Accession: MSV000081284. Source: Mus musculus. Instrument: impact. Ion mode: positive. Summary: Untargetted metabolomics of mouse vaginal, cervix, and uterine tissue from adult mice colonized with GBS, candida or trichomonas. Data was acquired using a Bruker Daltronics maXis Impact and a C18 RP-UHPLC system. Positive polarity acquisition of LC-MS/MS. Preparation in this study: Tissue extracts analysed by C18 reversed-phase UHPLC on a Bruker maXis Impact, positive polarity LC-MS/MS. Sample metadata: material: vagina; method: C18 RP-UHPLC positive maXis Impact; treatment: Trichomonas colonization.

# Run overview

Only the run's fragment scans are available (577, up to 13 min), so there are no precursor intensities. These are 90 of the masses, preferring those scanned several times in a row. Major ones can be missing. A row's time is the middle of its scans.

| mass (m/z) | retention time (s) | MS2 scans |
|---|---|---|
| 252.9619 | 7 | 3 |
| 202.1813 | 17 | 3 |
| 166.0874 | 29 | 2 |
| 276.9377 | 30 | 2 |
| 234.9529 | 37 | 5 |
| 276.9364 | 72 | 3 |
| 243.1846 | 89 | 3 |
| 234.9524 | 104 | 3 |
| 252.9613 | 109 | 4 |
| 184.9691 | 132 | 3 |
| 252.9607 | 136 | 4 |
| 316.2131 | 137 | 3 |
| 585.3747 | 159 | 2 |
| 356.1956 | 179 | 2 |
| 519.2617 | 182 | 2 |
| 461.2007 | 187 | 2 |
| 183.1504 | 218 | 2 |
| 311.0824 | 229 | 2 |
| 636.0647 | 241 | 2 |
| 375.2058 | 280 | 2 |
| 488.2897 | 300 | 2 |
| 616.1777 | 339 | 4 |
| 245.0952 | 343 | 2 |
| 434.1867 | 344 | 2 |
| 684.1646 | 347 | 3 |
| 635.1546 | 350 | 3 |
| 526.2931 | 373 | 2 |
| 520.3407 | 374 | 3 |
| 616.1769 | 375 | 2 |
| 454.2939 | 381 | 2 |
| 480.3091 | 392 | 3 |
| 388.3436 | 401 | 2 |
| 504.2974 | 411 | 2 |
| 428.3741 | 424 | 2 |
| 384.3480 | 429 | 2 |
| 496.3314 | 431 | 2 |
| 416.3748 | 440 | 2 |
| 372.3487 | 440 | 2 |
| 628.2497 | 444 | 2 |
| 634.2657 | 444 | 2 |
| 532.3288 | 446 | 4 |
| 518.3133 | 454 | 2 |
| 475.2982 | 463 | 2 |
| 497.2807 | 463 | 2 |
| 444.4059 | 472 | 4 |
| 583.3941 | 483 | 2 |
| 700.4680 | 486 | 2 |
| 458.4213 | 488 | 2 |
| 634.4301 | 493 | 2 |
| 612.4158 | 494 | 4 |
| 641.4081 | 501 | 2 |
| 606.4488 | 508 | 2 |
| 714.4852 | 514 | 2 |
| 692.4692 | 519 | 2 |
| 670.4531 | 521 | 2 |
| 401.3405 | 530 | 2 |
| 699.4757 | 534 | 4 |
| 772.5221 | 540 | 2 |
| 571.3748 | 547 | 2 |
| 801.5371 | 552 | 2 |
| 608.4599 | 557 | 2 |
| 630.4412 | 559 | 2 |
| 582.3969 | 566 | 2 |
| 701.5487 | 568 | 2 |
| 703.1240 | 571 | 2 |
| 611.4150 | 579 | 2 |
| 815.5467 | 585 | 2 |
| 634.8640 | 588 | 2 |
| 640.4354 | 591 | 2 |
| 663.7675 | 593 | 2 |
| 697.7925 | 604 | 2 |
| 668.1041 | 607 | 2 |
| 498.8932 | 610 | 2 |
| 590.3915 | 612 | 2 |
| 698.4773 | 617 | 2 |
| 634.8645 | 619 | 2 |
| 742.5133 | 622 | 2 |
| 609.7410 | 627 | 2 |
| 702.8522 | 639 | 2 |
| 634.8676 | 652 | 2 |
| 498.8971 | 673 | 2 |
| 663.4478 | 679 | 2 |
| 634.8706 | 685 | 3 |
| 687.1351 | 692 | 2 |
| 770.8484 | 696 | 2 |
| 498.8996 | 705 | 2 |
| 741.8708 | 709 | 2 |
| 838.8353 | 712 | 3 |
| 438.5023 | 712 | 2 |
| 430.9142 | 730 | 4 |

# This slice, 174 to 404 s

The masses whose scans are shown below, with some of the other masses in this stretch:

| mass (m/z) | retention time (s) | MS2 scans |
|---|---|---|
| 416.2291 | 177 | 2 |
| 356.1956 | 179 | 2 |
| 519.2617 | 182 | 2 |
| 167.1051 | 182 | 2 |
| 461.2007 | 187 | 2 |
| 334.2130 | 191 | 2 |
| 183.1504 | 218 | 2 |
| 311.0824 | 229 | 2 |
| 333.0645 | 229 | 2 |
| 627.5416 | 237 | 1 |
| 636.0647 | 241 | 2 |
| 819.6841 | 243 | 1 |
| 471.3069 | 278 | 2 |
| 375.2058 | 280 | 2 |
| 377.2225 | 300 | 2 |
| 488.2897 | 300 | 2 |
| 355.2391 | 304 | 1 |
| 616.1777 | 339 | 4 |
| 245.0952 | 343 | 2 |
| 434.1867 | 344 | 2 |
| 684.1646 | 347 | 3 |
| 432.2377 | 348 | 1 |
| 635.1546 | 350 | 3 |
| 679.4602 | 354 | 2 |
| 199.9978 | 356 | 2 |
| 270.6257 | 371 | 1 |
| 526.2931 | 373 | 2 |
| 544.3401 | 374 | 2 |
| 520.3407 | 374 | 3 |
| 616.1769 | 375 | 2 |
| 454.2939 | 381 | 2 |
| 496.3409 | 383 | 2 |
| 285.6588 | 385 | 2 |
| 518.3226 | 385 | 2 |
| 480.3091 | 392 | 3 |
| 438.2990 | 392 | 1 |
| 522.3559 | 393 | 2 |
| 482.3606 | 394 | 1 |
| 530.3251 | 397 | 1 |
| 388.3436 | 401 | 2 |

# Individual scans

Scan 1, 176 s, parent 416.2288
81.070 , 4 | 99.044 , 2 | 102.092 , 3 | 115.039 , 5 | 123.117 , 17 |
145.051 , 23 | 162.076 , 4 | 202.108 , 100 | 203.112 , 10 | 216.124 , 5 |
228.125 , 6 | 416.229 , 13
C20H34NO8+; most likely C20H33NO8 as [M+H]+. No structure assigned. Confidence 0.94.
Peak assignments: 81.070 C6H9+; 115.039 C5H7O3+; 123.117 C9H15+; 145.051 C6H9O4+; 202.108 C9H16NO4+; 216.124 C10H18NO4+; 228.125 C11H18NO4+ (loss of C9H16O4); 416.229 precursor
Candidates for C20H33NO8 [M+H]+, with the chance of each: COC(=O)CCC(=O)OC1CC(C)(C)N(CCOC(=O)CCC(=O)O)C(C)(C)C1 (in silico) (0.21); something else (0.79)

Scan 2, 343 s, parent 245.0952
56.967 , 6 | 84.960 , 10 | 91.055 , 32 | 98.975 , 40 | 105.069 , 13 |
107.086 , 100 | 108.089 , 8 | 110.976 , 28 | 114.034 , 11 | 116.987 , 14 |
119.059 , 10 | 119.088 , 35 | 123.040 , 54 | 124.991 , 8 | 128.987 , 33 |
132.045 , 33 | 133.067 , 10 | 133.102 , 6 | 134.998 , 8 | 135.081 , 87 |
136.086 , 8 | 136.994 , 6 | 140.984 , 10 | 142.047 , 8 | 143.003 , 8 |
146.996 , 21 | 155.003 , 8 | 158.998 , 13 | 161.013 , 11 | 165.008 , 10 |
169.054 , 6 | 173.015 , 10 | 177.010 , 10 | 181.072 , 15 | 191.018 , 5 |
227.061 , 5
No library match. No formula scored well. By mass alone: 133.102 C10H13+, 107.086 C8H11+, 91.055 C7H7+. Possible markers: 91.055 (benzyl or tropylium).

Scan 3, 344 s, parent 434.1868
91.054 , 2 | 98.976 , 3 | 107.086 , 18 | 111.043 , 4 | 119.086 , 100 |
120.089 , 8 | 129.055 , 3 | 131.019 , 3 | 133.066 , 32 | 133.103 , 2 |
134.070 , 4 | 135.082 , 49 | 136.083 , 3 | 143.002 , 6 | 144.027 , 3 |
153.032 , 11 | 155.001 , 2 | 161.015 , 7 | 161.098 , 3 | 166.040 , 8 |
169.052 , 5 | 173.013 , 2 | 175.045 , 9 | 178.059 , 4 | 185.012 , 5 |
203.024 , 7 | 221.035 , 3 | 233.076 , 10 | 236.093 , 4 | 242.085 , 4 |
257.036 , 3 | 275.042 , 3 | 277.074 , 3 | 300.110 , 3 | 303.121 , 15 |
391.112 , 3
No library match. No formula scored well. By mass alone: 119.086 C9H11+, 107.086 C8H11+.

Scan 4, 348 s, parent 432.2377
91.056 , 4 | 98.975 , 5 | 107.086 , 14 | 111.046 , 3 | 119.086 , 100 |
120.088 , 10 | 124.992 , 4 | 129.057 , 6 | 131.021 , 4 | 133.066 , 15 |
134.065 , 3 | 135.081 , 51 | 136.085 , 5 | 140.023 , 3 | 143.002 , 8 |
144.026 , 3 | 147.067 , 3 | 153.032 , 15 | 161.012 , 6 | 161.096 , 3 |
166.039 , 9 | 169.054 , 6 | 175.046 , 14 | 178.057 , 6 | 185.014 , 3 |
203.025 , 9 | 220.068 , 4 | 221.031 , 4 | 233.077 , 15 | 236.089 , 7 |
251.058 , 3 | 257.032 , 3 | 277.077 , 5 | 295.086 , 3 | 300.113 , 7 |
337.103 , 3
Composition C24H34NO6+; not identified further. Confidence 0.94.
Peak assignments: 107.086 C8H11+; 119.086 C9H11+; 133.066 C9H9O+; 135.081 C9H11O+

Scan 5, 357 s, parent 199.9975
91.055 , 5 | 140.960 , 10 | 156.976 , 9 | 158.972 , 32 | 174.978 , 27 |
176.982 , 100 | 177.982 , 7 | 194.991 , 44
Reads as inorganic or metal-containing ion. Confidence 0.80.

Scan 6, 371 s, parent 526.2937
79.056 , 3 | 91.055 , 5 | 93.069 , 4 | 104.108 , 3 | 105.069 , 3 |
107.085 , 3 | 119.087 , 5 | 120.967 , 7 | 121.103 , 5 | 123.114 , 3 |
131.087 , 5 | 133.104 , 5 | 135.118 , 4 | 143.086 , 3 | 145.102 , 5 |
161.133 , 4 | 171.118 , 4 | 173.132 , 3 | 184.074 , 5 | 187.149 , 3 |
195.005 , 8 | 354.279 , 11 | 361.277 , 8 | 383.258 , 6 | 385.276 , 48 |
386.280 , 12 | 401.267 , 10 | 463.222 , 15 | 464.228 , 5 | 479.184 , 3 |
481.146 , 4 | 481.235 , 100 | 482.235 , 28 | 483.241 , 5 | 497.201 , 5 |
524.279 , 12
lysophosphatidylethanolamine; LPE 22:6; C27H44NO7P; [M+H]+.
Peak assignments: 91.055 C7H7+; 93.069 C7H9+; 119.087 C9H11+; 121.103 C9H13+; 131.087 C10H11+; 135.118 C10H15+; 145.102 C11H13+; 171.118 C13H15+; 195.005 C5H8O6P+; 361.277 C23H37O3+ (loss of C4H8NO4P); 385.276 C25H37O3+ (loss of C2H8NO4P); 481.235 C25H38O7P+ (loss of C2H7N); 482.235 C24H37NO7P+ (loss of C3H8)

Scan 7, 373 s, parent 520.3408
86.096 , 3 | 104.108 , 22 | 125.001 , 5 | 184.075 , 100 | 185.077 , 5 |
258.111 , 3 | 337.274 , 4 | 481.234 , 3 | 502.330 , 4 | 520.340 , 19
LPC 18:2, C26H50NO7P, [M+H]+; lysophosphatidylcholine by its class-specific fragments. The chain is known only by its carbons and double bonds.
Peak assignments: 104.108 C5H14NO+; 125.001 C2H6O4P+; 184.075 C5H15NO4P+; 502.330 C26H49NO6P+ (loss of H2O); 520.340 precursor

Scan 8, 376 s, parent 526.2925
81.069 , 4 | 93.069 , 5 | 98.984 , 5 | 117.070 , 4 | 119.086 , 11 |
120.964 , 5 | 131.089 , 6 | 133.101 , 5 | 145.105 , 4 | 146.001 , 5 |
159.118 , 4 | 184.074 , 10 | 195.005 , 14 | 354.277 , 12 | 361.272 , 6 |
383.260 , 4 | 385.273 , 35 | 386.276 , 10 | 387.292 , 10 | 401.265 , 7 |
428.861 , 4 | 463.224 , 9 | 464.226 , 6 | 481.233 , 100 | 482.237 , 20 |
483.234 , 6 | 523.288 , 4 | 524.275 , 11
Composition C27H45NO7P+; not identified further. This scan alone may not settle the call.

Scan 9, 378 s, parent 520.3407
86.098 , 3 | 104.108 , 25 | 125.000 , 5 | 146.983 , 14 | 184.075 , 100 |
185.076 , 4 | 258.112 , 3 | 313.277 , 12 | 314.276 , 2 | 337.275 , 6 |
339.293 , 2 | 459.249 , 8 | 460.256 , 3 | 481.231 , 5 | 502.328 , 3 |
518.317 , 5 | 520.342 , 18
A weak lead: LPC 18:2, C26H50NO7P, [M+H]+. Confidence 0.54.
Peak assignments: 104.108 C5H14NO+; 125.000 C2H6O4P+; 184.075 C5H15NO4P+; 313.277 C19H37O3+; 337.275 C21H37O3+ (loss of C5H14NO4P); 520.342 precursor

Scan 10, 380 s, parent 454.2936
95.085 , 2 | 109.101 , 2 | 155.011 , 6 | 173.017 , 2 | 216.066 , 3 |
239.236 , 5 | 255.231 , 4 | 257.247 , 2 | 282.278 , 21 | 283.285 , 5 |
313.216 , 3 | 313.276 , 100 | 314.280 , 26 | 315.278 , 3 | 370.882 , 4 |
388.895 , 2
Fragments are those of a lysophosphatidylethanolamine. Mass fits LPE 16:0, C21H44NO7P, as [M+H]+.
Peak assignments: 155.011 C3H8O5P+; 282.278 C18H36NO+ (loss of C3H9O6P); 313.276 C19H37O3+ (loss of C2H8NO4P)

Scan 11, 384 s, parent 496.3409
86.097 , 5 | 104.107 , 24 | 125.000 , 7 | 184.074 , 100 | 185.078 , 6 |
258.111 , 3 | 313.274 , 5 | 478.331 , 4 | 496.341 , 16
LPC 16:0, C24H50NO7P, [M+H]+; lysophosphatidylcholine by its class-specific fragments.
Peak assignments: 86.097 C5H12N+; 104.107 C5H14NO+; 125.000 C2H6O4P+; 184.074 C5H15NO4P+; 313.274 C19H37O3+ (loss of C5H14NO4P); 496.341 precursor

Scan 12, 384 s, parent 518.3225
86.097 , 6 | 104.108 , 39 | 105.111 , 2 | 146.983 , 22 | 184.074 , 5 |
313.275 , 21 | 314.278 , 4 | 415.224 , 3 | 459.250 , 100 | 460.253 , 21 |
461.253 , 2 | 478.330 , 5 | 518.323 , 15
Comes out with scan 11, and the two masses fit one molecule, C24H50NO7P, as [M+H]+ there and [M+Na]+ here. Level 3: C24H50NO7P | [M+Na]+ | LPC 16:0 or isomer.
Peak assignments: 86.097 C5H12N+; 104.108 C5H14NO+; 146.983 C2H5NaO4P+; 313.275 C19H37O3+; 415.224 C19H37NaO6P+ (loss of C5H13NO); 459.250 C21H41NaO7P+ (loss of C3H9N); 518.323 precursor

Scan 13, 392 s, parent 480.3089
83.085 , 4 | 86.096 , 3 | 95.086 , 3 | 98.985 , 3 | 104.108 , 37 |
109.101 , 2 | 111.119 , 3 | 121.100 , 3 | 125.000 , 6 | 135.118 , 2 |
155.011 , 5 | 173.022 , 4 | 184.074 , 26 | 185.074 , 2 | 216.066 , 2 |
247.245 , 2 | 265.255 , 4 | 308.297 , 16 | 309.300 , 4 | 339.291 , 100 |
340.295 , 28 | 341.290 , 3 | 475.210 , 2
Composition C23H47NO7P+; not identified further. Confidence 1.00.
Peak assignments: 104.108 C5H14NO+; 125.000 C2H6O4P+; 155.011 C3H8O5P+; 173.022 C3H10O6P+; 184.074 C5H15NO4P+; 308.297 C20H38NO+ (loss of C3H9O6P); 339.291 C21H39O3+ (loss of C2H8NO4P)

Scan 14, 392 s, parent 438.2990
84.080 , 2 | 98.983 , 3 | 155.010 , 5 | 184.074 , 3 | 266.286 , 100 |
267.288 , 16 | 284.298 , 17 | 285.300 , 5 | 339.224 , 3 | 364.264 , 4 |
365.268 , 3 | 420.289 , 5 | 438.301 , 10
C21H44NO6P, seen as [M+H]+: LPE O-16:1.
Peak assignments: 84.080 C5H10N+; 155.010 C3H8O5P+; 266.286 C18H36N+ (loss of C3H9O6P); 284.298 C18H38NO+ (loss of C3H7O5P); 420.289 C21H43NO5P+ (loss of H2O); 438.301 precursor

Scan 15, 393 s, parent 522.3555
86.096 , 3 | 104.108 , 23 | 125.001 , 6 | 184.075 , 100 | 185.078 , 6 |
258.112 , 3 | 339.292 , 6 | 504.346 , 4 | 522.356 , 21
lysophosphatidylcholine; LPC 18:1; C26H52NO7P; [M+H]+.
Peak assignments: 104.108 C5H14NO+; 125.001 C2H6O4P+; 184.075 C5H15NO4P+; 339.292 C21H39O3+ (loss of C5H14NO4P); 522.356 precursor

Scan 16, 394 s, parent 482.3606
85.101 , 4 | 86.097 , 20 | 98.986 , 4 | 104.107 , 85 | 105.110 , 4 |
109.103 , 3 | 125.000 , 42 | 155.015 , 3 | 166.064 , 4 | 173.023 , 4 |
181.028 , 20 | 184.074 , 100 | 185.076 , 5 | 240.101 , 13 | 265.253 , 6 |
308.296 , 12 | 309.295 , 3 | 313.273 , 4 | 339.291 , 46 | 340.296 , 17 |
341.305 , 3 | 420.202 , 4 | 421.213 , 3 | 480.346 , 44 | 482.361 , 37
Level 3: C24H52NO6P | [M+H]+ | LPC O-16:0 or isomer.
Peak assignments: 86.097 C5H12N+; 98.986 H4O4P+; 104.107 C5H14NO+; 125.000 C2H6O4P+; 166.064 C5H13NO3P+; 184.074 C5H15NO4P+; 482.361 precursor

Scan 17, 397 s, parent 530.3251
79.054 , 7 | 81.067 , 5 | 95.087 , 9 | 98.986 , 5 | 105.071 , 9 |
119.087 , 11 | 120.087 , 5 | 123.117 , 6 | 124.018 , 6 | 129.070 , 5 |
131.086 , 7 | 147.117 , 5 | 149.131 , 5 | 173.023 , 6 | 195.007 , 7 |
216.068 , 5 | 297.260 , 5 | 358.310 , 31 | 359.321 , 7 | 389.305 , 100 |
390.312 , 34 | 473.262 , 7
[M+H]+ of LPE 22:4, C27H48NO7P (rule-based lipid annotation).
Peak assignments: 79.054 C6H7+; 95.087 C7H11+; 98.986 H4O4P+; 105.071 C8H9+; 119.087 C9H11+; 123.117 C9H15+; 129.070 C10H9+; 131.086 C10H11+; 147.117 C11H15+; 216.068 C12H10NO3+; 297.260 C22H33+; 389.305 C25H41O3+ (loss of C2H8NO4P)

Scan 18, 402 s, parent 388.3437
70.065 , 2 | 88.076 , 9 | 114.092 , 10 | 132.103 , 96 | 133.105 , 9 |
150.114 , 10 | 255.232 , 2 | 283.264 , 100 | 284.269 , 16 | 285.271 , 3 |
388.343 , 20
Likely 2-[bis(2-hydroxyethyl)amino]ethyl hexadecanoate, CCCCCCCCCCCCCCCC(=O)OCCN(CCO)CCO or a close isomer (C22H45NO4, [M+H]+). Confidence 0.71.
Peak assignments: 88.076 C4H10NO+; 114.092 C6H12NO+; 132.103 C6H14NO2+; 150.114 C6H16NO3+; 283.264 C18H35O2+ (loss of C4H11NO2); 388.343 precursor

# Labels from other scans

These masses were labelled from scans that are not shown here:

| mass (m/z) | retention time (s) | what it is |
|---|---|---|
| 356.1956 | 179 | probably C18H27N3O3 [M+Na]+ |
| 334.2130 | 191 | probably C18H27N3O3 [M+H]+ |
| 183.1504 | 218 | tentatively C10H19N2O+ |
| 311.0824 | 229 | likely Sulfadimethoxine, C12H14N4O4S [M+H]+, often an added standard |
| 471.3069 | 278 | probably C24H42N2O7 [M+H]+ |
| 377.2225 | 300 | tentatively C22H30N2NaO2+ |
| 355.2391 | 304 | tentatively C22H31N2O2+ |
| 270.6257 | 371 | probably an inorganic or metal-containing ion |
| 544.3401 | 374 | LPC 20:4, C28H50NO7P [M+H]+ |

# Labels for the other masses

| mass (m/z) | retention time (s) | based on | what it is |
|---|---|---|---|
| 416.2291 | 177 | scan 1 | probably C20H33NO8 [M+H]+ |
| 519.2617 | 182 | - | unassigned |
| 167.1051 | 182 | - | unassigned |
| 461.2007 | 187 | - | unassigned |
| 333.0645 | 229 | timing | probably [M+Na]+ of the molecule that gives 311.0824 (likely Sulfadimethoxine), often an added standard |
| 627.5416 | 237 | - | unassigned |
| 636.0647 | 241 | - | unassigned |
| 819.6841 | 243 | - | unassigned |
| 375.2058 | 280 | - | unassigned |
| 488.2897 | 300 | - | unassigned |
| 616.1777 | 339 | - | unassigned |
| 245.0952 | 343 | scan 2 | unassigned |
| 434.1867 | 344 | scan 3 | unassigned |
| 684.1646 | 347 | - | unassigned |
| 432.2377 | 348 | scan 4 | C24H34NO6+ |
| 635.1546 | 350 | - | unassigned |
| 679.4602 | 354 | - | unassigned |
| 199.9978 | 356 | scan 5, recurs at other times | probably an inorganic or metal-containing ion (perhaps background, or a peak's tail) |
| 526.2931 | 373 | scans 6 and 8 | LPE 22:6, C27H44NO7P [M+H]+ |
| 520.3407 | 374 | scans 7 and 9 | LPC 18:2, C26H50NO7P [M+H]+ |
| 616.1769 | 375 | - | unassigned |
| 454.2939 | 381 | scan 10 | LPE 16:0, C21H44NO7P [M+H]+ |
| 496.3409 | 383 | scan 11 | LPC 16:0, C24H50NO7P [M+H]+ |
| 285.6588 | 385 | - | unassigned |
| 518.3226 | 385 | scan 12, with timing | probably [M+Na]+ of the molecule that gives 496.3409 (LPC 16:0) |
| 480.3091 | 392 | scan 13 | C23H47NO7P+ |
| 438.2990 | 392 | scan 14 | putatively LPE O-16:1, C21H44NO6P [M+H]+ |
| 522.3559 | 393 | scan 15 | LPC 18:1, C26H52NO7P [M+H]+ |
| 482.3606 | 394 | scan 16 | tentatively LPC O-16:0 or an isomer, C24H52NO6P [M+H]+ |
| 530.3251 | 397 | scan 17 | LPE 22:4, C27H48NO7P [M+H]+ |
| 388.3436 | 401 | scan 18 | likely 2-[bis(2-hydroxyethyl)amino]ethyl hexadecanoate or an isomer, C22H45NO4 [M+H]+, usually a lab contaminant |

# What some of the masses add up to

- At 229 s, 2 masses probably come from one molecule, likely Sulfadimethoxine (C12H14N4O4S), often an added standard: 311.0824 [M+H]+ and 333.0645 [M+Na]+.
- At 383 s, 2 masses probably come from one molecule, LPC 16:0 (C24H50NO7P): 496.3409 [M+H]+ and 518.3226 [M+Na]+.